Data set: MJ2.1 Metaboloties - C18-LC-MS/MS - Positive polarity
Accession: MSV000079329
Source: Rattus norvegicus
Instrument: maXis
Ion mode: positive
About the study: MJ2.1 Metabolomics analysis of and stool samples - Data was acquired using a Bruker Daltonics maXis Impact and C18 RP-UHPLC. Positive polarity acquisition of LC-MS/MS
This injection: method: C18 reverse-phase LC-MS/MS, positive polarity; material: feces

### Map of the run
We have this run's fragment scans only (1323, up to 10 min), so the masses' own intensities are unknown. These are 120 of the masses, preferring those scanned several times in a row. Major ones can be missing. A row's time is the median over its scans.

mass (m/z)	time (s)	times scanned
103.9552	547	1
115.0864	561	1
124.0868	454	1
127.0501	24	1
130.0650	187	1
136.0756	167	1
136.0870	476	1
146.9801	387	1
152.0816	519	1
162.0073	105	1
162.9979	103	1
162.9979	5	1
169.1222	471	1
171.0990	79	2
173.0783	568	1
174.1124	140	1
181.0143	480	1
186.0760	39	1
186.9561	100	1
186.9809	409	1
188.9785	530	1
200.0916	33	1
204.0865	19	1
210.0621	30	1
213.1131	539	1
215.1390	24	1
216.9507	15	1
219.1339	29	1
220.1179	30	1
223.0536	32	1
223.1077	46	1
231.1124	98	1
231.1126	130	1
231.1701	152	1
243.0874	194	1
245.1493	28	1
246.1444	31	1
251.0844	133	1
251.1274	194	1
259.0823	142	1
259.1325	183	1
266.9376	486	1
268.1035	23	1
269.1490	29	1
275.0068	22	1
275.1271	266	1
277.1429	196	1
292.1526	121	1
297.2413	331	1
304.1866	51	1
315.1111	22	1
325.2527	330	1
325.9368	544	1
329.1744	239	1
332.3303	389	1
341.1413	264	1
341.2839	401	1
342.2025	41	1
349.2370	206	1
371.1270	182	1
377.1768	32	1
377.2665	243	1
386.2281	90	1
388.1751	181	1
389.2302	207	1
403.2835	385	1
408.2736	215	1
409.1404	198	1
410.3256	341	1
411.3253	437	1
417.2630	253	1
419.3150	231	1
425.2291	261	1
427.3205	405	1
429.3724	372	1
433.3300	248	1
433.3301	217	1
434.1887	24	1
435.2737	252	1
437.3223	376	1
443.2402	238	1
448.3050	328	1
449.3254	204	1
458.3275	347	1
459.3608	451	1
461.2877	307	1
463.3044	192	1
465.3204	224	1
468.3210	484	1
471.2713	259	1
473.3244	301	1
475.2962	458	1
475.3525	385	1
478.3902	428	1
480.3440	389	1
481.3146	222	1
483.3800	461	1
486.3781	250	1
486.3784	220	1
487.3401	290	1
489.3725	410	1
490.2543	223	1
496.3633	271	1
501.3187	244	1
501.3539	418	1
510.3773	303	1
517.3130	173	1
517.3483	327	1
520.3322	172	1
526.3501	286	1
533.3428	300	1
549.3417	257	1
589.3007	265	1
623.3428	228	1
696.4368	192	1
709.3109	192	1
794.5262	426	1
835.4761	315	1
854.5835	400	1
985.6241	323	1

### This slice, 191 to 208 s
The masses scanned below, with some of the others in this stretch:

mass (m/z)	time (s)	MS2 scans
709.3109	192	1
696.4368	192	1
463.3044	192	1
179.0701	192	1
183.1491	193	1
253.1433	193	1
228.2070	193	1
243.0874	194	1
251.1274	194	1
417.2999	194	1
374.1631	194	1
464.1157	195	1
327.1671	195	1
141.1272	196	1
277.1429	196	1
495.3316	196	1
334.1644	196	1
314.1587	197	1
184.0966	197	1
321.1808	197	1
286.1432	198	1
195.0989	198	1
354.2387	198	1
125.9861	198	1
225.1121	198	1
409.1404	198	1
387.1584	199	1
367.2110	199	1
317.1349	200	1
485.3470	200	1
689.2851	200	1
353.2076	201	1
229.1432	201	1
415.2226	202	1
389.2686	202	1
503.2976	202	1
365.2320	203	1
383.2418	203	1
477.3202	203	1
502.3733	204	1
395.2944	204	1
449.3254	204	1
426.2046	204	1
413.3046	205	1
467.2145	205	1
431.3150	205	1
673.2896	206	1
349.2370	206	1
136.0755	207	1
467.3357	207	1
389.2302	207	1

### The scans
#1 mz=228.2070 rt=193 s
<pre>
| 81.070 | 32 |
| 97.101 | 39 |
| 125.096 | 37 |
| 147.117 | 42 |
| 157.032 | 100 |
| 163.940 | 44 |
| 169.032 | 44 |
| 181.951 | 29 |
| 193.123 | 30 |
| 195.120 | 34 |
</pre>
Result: Tentative composition C12H26N3O+. This spectrum alone may not be enough to confirm it. Much of the strong signal is not assigned to this ion.

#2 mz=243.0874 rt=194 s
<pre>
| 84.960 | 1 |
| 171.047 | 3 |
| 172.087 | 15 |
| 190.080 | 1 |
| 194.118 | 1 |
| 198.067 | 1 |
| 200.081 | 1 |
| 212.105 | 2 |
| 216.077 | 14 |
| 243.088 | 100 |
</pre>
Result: lumichrome, Cc1cc2nc3[nH]c(=O)[nH]c(=O)c3nc2cc1C; C12H10N4O2, [M+H]+. No standard was run. Class: Pteridines and derivatives.
Assigned peaks: 172.087 C10H10N3+ loss of C2HNO2 | 198.067 C11H8N3O+ loss of CH3NO | 200.081 C11H10N3O+ loss of HNCO | 216.077 C11H10N3O2+ loss of HCN | 243.088 C12H11N4O2+ (precursor)
Possible structures for C12H10N4O2 [M+H]+ (probability): lumichrome, Cc1cc2nc3[nH]c(=O)[nH]c(=O)c3nc2cc1C (91%) | something else (9%)

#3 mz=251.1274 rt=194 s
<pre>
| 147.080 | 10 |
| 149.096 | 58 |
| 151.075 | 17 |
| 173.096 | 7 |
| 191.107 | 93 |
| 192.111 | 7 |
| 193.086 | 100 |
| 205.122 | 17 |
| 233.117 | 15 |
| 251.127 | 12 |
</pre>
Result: C14H19O4+; most likely C14H18O4 as [M+H]+. No structure assigned.
Assigned peaks: 147.080 C10H11O+ | 149.096 C10H13O+ | 151.075 C9H11O2+ | 173.096 C12H13O+ loss of C2H6O3 | 191.107 C12H15O2+ loss of C2H4O2 | 193.086 C11H13O3+ loss of C3H6O | 205.122 C13H17O2+ loss of CH2O2 | 233.117 C14H17O3+ loss of H2O | 251.127 C14H19O4+ (precursor)

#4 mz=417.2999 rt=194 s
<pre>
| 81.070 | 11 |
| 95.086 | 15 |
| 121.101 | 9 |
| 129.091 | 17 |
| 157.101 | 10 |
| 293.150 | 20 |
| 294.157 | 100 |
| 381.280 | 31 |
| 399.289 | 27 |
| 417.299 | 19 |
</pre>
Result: The ion is C26H41O4+.

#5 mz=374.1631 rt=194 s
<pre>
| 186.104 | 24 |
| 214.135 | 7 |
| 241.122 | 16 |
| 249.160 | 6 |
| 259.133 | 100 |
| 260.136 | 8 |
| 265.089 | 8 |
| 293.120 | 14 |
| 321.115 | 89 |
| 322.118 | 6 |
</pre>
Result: C17H28NO6S+; most likely C17H24O6S as [M+NH4]+. No structure assigned.
Assigned peaks: 186.104 C13H14O+• | 241.122 C16H17O2+ | 259.133 C16H19O3+ | 265.089 C14H17O3S+ | 293.120 C16H21O3S+ | 321.115 C17H21O4S+ loss of 2 H2O + NH3

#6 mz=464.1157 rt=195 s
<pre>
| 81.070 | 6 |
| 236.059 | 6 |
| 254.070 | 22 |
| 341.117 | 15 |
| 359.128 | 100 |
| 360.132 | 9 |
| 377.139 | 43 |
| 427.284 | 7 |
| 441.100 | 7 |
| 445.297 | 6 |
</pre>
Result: Fragments with one fitting formula: 81.070 C6H9+. Candidate ion formulas, none certain: C25H22NO6S+ 0.21. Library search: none.

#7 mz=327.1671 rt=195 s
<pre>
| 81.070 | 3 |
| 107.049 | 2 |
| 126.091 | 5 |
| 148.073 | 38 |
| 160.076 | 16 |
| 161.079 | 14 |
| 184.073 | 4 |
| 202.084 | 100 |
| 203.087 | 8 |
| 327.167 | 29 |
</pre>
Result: Tentative composition C17H24N2NaO3+.
Assigned peaks: 126.091 C7H12NO+ | 148.073 C7H11NNaO+ | 160.076 C10H10NO+ | 202.084 C10H13NNaO2+ | 327.167 C17H24N2NaO3+ (precursor)

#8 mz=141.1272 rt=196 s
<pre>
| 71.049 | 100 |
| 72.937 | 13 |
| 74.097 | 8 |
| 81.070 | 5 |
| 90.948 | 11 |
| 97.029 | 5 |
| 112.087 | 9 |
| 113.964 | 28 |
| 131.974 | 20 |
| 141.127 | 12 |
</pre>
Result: C9H17O+; most likely C9H16O as [M+H]+. No structure assigned. Class: Organooxygen compounds.
Assigned peaks: 71.049 C4H7O+ loss of C5H10 | 81.070 C6H9+ loss of C3H8O | 141.127 C9H17O+ (precursor)
Possible structures for C9H16O [M+H]+ (probability): 3-nonen-2-one, CCCCCC=CC(C)=O (47%) | nona-1,3-dien-1-ol, CCCCCC=CC=CO (9%) | 6-methylocta-1,3-dien-1-ol, CCC(C)CC=CC=CO (7%) | 6-methyloct-3-en-2-one, CCC(C)CC=CC(C)=O (3%) | something else (34%)

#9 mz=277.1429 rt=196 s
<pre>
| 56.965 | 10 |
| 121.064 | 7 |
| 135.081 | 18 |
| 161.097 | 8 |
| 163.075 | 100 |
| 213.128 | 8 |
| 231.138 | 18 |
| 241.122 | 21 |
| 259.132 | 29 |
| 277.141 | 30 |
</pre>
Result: The ion is C16H21O4+.
Assigned peaks: 121.064 C8H9O+ | 135.081 C9H11O+ | 161.097 C11H13O+ | 163.075 C10H11O2+ | 213.128 C15H17O+ loss of CH2O2 + H2O | 231.138 C15H19O2+ loss of CH2O2 | 241.122 C16H17O2+ loss of 2 H2O | 259.132 C16H19O3+ loss of H2O | 277.141 C16H21O4+ (precursor)

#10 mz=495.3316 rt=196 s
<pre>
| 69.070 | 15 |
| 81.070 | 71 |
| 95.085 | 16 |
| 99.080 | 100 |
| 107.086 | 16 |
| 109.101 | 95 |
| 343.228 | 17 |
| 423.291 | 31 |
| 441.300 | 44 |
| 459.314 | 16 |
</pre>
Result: The ion is C28H47O7+.
Assigned peaks: 69.070 C5H9+ | 81.070 C6H9+ | 95.085 C7H11+ | 99.080 C6H11O+ | 107.086 C8H11+ | 109.101 C8H13+ | 423.291 C28H39O3+ | 441.300 C28H41O4+ loss of 3 H2O

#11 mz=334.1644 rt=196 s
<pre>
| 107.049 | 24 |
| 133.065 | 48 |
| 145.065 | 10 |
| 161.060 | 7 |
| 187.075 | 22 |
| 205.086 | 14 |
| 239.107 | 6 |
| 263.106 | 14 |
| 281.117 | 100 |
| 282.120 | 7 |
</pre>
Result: C18H24NO5+; most likely C18H20O5 as [M+NH4]+. No structure assigned.
Assigned peaks: 107.049 C7H7O+ | 133.065 C9H9O+ | 145.065 C10H9O+ | 161.060 C10H9O2+ | 187.075 C12H11O2+ | 205.086 C12H13O3+ | 239.107 C16H15O2+ | 263.106 C18H15O2+ | 281.117 C18H17O3+ loss of 2 H2O + NH3

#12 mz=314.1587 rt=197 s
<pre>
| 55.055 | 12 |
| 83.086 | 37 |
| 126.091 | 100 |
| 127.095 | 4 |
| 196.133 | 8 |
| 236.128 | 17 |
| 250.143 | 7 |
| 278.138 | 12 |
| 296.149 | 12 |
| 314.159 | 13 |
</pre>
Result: The ion is C15H24NO6+. Class: Carboxylic acids and derivatives.
Assigned peaks: 55.055 C4H7+ | 83.086 C6H11+ | 126.091 C7H12NO+ | 196.133 C11H18NO2+ | 236.128 C13H18NO3+ loss of C2H6O3 | 250.143 C14H20NO3+ loss of CH2O2 + H2O | 278.138 C15H20NO4+ loss of 2 H2O | 296.149 C15H22NO5+ loss of H2O | 314.159 C15H24NO6+ (precursor)

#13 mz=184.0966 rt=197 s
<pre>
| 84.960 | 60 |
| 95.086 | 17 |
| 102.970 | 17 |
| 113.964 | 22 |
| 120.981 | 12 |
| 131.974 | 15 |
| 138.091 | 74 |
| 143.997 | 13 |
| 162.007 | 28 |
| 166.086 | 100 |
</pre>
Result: C9H14NO3+; most likely C9H13NO3 as [M+H]+. No structure assigned.
Assigned peaks: 95.086 C7H11+ loss of C2H3NO3 | 138.091 C8H12NO+ loss of CH2O2 | 166.086 C9H12NO2+ loss of H2O

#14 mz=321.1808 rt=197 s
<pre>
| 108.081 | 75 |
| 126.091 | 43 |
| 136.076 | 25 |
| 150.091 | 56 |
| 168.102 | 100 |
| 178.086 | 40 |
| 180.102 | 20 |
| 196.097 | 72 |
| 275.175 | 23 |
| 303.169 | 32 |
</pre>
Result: C17H25N2O4+; most likely C17H24N2O4 as [M+H]+. No structure assigned.
Assigned peaks: 108.081 C7H10N+ | 126.091 C7H12NO+ | 136.076 C8H10NO+ | 150.091 C9H12NO+ | 168.102 C9H14NO2+ | 178.086 C10H12NO2+ | 180.102 C10H14NO2+ | 196.097 C10H14NO3+ | 275.175 C16H23N2O2+ loss of CH2O2 | 303.169 C17H23N2O3+ loss of H2O

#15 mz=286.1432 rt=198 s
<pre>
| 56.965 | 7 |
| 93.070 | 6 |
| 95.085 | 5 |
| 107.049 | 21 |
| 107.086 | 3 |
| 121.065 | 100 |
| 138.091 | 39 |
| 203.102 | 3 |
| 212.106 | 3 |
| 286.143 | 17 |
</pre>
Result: [M+H]+ of C17H19NO3, probably 3-(4-hydroxyphenyl)-N-[2-(4-hydroxyphenyl)ethyl]propanamide, O=C(CCc1ccc(O)cc1)NCCc1ccc(O)cc1. Class: Phenols.
Assigned peaks: 93.070 C7H9+ | 95.085 C7H11+ | 107.049 C7H7O+ hydroxybenzyl | 121.065 C8H9O+ | 138.091 C8H12NO+ | 286.143 C17H20NO3+ (precursor)
Possible structures for C17H19NO3 [M+H]+ (probability): 3-(4-hydroxyphenyl)-N-[2-(4-hydroxyphenyl)ethyl]propanamide, O=C(CCc1ccc(O)cc1)NCCc1ccc(O)cc1 (71%) | something else (29%)

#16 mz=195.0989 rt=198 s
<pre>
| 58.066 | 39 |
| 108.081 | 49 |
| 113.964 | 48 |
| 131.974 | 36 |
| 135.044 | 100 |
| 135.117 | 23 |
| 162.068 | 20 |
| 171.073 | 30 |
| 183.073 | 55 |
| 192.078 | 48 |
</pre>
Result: Fragments with one fitting formula: 58.066 C3H8N+. No formula scored well. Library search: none.

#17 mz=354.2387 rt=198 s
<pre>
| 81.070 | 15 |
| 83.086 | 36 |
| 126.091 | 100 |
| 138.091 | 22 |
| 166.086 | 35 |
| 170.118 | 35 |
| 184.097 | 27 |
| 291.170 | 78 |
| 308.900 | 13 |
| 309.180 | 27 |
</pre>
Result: The ion is C18H32N3O4+.
Assigned peaks: 81.070 C6H9+ | 83.086 C6H11+ | 126.091 C7H12NO+ | 138.091 C8H12NO+ | 166.086 C9H12NO2+ | 170.118 C9H16NO2+ | 184.097 C9H14NO3+ | 291.170 C16H23N2O3+ | 309.180 C16H25N2O4+ loss of C2H7N

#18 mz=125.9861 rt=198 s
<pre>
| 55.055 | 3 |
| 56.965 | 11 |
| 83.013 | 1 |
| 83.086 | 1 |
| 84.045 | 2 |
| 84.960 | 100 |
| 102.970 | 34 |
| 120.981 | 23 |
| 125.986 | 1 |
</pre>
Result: Likely calcium adduct ion: CaC3H4NO2+.

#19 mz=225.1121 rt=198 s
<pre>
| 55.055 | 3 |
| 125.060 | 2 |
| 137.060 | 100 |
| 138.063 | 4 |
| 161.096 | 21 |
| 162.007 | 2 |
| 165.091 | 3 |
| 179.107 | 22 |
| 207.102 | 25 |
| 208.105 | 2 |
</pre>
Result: C12H17O4+; most likely C12H16O4 as [M+H]+. No structure assigned.
Assigned peaks: 137.060 C8H9O2+ loss of C4H8O2 | 161.096 C11H13O+ loss of CH2O2 + H2O | 179.107 C11H15O2+ loss of CH2O2 | 207.102 C12H15O3+ loss of H2O

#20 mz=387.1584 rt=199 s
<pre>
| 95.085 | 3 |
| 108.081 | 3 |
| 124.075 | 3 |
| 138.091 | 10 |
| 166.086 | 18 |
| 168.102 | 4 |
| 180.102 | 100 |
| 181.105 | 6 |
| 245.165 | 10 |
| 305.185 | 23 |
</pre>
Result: Candidate ion formulas, none certain: C17H27N2O6S+ 0.59. Top candidate: [M+H]+ of C17H26N2O6S. Under C17H27N2O6S+: fragment formulas: 305.185 C17H25N2O3+, 245.165 C15H21N2O+, 180.102 C10H14NO2+, 168.102 C9H14NO2+, 166.086 C9H12NO2+, 138.091 C8H12NO+. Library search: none.

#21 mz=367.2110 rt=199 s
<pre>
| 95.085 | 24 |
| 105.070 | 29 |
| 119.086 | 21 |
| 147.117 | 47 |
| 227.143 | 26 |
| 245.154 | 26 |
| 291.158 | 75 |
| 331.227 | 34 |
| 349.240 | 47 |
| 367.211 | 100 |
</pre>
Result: The ion is C20H31O6+. This scan alone may not settle the call.
Assigned peaks: 95.085 C7H11+ | 105.070 C8H9+ | 119.086 C9H11+ | 147.117 C11H15+ | 245.154 C16H21O2+ | 291.158 C17H23O4+ loss of C3H8O2 | 367.211 C20H31O6+ (precursor)

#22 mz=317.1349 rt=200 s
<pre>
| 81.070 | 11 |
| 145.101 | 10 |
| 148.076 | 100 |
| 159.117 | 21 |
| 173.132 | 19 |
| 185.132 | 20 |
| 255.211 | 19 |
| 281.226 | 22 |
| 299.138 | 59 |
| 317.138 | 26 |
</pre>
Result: Tentative composition C16H22NaO5+. This scan alone may not settle the call. Much of the strong signal is not assigned to this ion.

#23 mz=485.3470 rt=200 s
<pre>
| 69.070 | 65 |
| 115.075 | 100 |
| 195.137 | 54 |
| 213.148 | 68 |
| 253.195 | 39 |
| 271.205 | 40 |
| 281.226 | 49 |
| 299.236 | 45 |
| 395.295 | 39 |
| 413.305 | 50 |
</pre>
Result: C27H49O7+; most likely C27H48O7 as [M+H]+. No structure assigned.
Assigned peaks: 69.070 C5H9+ | 115.075 C6H11O2+ | 195.137 C12H19O2+ | 213.148 C12H21O3+ | 253.195 C19H25+ | 395.295 C27H39O2+ | 413.305 C27H41O3+

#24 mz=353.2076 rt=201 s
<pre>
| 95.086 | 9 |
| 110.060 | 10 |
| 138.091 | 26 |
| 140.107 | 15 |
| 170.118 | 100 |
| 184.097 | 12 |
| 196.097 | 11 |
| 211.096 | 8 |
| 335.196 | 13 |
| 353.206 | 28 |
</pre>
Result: Tentative composition C18H29N2O5+. This scan alone may not settle the call.
Assigned peaks: 95.086 C7H11+ | 110.060 C6H8NO+ | 138.091 C8H12NO+ | 140.107 C8H14NO+ | 170.118 C9H16NO2+ | 184.097 C9H14NO3+ | 196.097 C10H14NO3+ | 211.096 C11H15O4+ | 335.196 C18H27N2O4+ loss of H2O | 353.206 C18H29N2O5+ (precursor)

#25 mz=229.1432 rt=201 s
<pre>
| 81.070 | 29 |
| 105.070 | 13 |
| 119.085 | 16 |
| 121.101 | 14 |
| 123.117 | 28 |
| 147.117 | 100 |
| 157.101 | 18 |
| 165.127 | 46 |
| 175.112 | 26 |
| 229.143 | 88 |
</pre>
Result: FA 12:2;O2, C12H20O4, [M+H]+ (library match). The places of the oxygens and of any double bond are not determined. (fatty acid).
Assigned peaks: 81.070 C6H9+ | 105.070 C8H9+ | 119.085 C9H11+ | 121.101 C9H13+ | 123.117 C9H15+ | 147.117 C11H15+ | 157.101 C12H13+ | 165.127 C11H17O+ loss of CH2O2 + H2O | 175.112 C12H15O+ loss of 3 H2O | 229.143 C12H21O4+ (precursor)

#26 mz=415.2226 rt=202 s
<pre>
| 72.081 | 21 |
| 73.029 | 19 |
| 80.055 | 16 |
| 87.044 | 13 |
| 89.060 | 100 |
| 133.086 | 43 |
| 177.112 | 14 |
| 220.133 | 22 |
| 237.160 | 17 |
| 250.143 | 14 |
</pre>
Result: C23H31N2O5+; most likely C23H30N2O5 as [M+H]+. No structure assigned. Class: Phenols. This scan alone may not settle the call.
Assigned peaks: 72.081 C4H10N+ | 73.029 C3H5O2+ | 87.044 C4H7O2+ | 220.133 C13H18NO2+ | 237.160 C13H21N2O2+ | 250.143 C14H20NO3+
Possible structures for C23H30N2O5 [M+H]+ (probability): COc1cc(CCC(=O)NCCCCNC(=O)CCc2ccc(O)cc2)ccc1O (in silico) (17%) | something else (83%)

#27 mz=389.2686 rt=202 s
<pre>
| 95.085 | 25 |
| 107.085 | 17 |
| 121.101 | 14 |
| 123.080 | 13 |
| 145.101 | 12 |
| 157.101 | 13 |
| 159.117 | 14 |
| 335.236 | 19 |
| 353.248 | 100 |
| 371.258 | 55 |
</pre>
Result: C24H37O4+; most likely C24H40O6 as [M+H-2H2O]+. No structure assigned. Class: Steroids and steroid derivatives.
Assigned peaks: 95.085 C7H11+ | 107.085 C8H11+ | 121.101 C9H13+ | 123.080 C8H11O+ | 145.101 C11H13+ | 157.101 C12H13+ | 159.117 C12H15+ | 335.236 C24H31O+ loss of 3 H2O | 353.248 C24H33O2+ loss of 2 H2O | 371.258 C24H35O3+ loss of H2O
Possible structures (probability): 3beta,7alpha,12alpha-Trihydroxychol-5-en-24-oic Acid, CC(CCC(=O)O)C1CCC2C3C(O)C=C4CC(O)CCC4(C)C3CC(O)C12C as [M+H-H2O]+ (11%) | CC(CCC(=O)O)C1CCC2C3C(O)C(O)C4CC(O)CCC4(C)C3CC(O)C12C as [M+H-2H2O]+ (5%) | CC(CCC(=O)O)C1CCC2C3C(=O)C(O)C4CC(O)CCC4(C)C3CCC12C as [M+H-H2O]+ (4%) | something else (80%)

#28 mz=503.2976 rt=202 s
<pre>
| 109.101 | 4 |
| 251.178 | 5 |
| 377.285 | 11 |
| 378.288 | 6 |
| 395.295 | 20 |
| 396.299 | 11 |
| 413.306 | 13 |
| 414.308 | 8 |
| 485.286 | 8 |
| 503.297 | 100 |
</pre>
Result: C27H44NaO7+; most likely C27H44O7 as [M+Na]+. No structure assigned.
Assigned peaks: 109.101 C8H13+ | 251.178 C19H23+ | 378.288 C25H39NaO+• | 396.299 C25H41NaO2+• | 485.286 C27H42NaO6+ loss of H2O | 503.297 C27H44NaO7+ (precursor)
Possible structures for C27H44O7 [M+Na]+ (probability): Ecdysterone, CC(C)(O)CCC(O)C(C)(O)C1CCC2(O)C3=CC(=O)C4CC(O)C(O)CC4(C)C3CCC12C (11%) | 25S-Inokosterone, CC(CO)CCC(O)C(C)(O)C1CCC2(O)C3=CC(=O)C4CC(O)C(O)CC4(C)C3CCC12C (10%) | CC(C(O)CCC(C)(C)O)C1CCC2(O)C3=CC(=O)C4(O)CC(O)C(O)CC4(C)C3CCC12C (9%) | Ajugasterone C, CC(C)CCC(O)C(C)(O)C1CCC2(O)C3=CC(=O)C4CC(O)C(O)CC4(C)C3C(O)CC12C (8%) | CC(CCCC(C)(O)C(O)O)C1CCC2(O)C3=CC(=O)C4CC(O)C(O)CC4(C)C3CCC12C (4%) | something else (58%)

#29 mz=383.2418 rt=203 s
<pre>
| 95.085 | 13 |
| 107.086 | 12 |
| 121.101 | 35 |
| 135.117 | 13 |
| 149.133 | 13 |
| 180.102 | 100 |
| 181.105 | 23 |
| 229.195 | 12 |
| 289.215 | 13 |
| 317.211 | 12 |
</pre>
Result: Tentative composition C21H35O6+. Another ion of the same compound would help confirm this.
Assigned peaks: 95.085 C7H11+ | 107.086 C8H11+ | 121.101 C9H13+ | 135.117 C10H15+ | 149.133 C11H17+ | 229.195 C17H25+ | 289.215 C19H29O2+ loss of C2H6O4 | 317.211 C20H29O3+

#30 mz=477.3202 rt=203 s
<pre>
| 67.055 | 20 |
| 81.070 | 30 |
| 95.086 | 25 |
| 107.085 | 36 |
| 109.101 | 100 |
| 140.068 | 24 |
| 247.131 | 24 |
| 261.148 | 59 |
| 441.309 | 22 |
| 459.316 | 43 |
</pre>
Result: Tentative composition C28H45O6+.
Assigned peaks: 67.055 C5H7+ | 81.070 C6H9+ | 95.086 C7H11+ | 107.085 C8H11+ | 109.101 C8H13+ | 261.148 C16H21O3+

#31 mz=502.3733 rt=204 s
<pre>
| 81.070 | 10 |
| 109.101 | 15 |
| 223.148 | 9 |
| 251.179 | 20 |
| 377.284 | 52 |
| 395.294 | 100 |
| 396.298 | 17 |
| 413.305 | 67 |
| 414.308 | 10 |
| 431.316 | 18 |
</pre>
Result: Appears at about the same time as scan 23, and the two masses fit one molecule, C27H48O7, as [M+H]+ there and [M+NH4]+ here. The ion is then C27H52NO7+.

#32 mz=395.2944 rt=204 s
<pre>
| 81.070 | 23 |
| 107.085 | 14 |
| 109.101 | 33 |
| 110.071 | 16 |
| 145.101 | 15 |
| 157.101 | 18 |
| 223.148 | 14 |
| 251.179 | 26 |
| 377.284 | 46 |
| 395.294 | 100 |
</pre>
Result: The ion is C27H39O2+. Class: Steroids and steroid derivatives.
Assigned peaks: 81.070 C6H9+ | 107.085 C8H11+ | 109.101 C8H13+ | 145.101 C11H13+ | 157.101 C12H13+ | 223.148 C17H19+ | 251.179 C19H23+ | 377.284 C27H37O+ loss of H2O | 395.294 C27H39O2+ (precursor)

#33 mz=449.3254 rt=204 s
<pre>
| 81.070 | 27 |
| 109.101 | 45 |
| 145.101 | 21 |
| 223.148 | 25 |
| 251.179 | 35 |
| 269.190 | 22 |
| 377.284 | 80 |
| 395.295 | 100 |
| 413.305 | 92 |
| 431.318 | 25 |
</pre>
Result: Comes out with scan 23, and the two masses fit one molecule, C27H48O7, as [M+H]+ there and [M+H-2H2O]+ here. The ion is then C27H45O5+.
Assigned peaks: 109.101 C8H13+ | 145.101 C11H13+ | 223.148 C17H19+ | 377.284 C27H37O+ | 395.295 C27H39O2+ loss of 3 H2O | 413.305 C27H41O3+ loss of 2 H2O

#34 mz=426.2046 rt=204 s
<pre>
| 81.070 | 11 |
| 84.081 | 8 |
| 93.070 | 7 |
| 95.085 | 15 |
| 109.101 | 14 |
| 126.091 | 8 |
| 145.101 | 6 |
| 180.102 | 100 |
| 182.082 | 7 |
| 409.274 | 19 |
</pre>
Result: Fragments with one fitting formula: 145.101 C11H13+, 126.091 C7H12NO+, 109.101 C8H13+, 95.085 C7H11+, 93.070 C7H9+, 84.081 C5H10N+, 81.070 C6H9+. Candidate ion formulas, none certain: C28H28NO3+ 0.09. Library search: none.

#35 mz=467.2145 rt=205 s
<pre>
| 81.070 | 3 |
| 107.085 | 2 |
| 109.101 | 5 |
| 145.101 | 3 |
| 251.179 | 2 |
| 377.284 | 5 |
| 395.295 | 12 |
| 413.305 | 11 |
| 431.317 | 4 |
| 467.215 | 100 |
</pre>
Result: Tentative composition C24H32N2NaO6+. Another ion of the same compound would help confirm this.
Assigned peaks: 81.070 C6H9+ | 107.085 C8H11+ | 109.101 C8H13+ | 145.101 C11H13+ | 251.179 C19H23+ | 467.215 C24H32N2NaO6+ (precursor)

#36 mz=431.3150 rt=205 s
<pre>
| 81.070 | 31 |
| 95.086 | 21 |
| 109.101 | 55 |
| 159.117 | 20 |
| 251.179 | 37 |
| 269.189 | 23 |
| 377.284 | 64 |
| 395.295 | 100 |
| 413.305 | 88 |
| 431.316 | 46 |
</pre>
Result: The ion is C27H43O4+. Class: Steroids and steroid derivatives.
Assigned peaks: 81.070 C6H9+ | 95.086 C7H11+ | 109.101 C8H13+ | 159.117 C12H15+ | 269.189 C19H25O+ | 377.284 C27H37O+ loss of 3 H2O | 395.295 C27H39O2+ loss of 2 H2O | 413.305 C27H41O3+ loss of H2O | 431.316 C27H43O4+ (precursor)

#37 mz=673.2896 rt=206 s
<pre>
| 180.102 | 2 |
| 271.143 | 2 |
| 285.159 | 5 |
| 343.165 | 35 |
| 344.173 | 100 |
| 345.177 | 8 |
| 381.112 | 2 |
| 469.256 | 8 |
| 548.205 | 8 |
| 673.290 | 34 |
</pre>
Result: Candidate ion formulas, none certain: C41H41N2O7+ 0.17. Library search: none.

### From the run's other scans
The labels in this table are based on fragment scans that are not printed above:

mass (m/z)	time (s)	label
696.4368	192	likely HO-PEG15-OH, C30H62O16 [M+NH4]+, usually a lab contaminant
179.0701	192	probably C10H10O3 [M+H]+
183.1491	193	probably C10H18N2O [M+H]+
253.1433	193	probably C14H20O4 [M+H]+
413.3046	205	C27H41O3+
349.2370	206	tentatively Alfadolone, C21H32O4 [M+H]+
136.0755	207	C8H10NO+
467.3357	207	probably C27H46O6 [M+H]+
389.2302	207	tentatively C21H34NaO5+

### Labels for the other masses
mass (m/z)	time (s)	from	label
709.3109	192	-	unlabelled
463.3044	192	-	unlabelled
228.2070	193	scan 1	tentatively C12H26N3O+ (the spectrum may be mixed)
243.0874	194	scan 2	lumichrome, C12H10N4O2 [M+H]+
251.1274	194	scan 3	probably C14H18O4 [M+H]+
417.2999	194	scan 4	probably C26H41O4+
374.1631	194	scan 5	probably C17H24O6S [M+NH4]+
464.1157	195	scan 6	unlabelled
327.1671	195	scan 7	tentatively C17H24N2NaO3+
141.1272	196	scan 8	probably C9H16O [M+H]+
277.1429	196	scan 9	C16H21O4+
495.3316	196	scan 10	C28H47O7+
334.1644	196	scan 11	probably C18H20O5 [M+NH4]+
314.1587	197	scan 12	C15H24NO6+
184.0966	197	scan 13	probably C9H13NO3 [M+H]+
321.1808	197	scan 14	probably C17H24N2O4 [M+H]+
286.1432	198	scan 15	likely 3-(4-hydroxyphenyl)-N-[2-(4-hydroxyphenyl)ethyl]propanamide, C17H19NO3 [M+H]+
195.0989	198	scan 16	unlabelled
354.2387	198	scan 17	C18H32N3O4+
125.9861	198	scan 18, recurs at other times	probably a calcium adduct ion (perhaps background, or a peak's tail)
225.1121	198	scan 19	probably C12H16O4 [M+H]+
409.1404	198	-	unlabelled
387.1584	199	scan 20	unlabelled
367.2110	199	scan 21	probably C20H31O6+
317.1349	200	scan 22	tentatively C16H22NaO5+ (the spectrum may be mixed)
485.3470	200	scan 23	probably C27H48O7 [M+H]+
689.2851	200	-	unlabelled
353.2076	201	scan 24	tentatively C18H29N2O5+
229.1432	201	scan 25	putatively FA 12:2;O2, C12H20O4 [M+H]+
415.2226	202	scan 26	probably C23H30N2O5 [M+H]+
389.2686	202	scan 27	probably C24H40O6 [M+H-2H2O]+
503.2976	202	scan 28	probably C27H44O7 [M+Na]+
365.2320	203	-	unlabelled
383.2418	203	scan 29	tentatively C21H35O6+
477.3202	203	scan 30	tentatively C28H45O6+
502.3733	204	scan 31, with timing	probably [M+NH4]+ of the molecule that gives 485.3470 (C27H48O7)
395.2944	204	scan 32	C27H39O2+
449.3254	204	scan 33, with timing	probably [M+H-2H2O]+ of the molecule that gives 485.3470 (C27H48O7)
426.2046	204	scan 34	unlabelled
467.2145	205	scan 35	tentatively C24H32N2NaO6+
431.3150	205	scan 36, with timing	probably [M+H-2H2O]+ of the molecule that gives 467.3357 (C27H46O6)
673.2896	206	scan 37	unlabelled

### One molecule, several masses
- At 200 s, 3 masses probably come from one molecule, C27H48O7: 485.3470 [M+H]+, 502.3733 [M+NH4]+ and 449.3254 [M+H-2H2O]+.
- At 207 s, 2 masses probably come from one molecule, C27H46O6: 467.3357 [M+H]+ and 431.3150 [M+H-2H2O]+.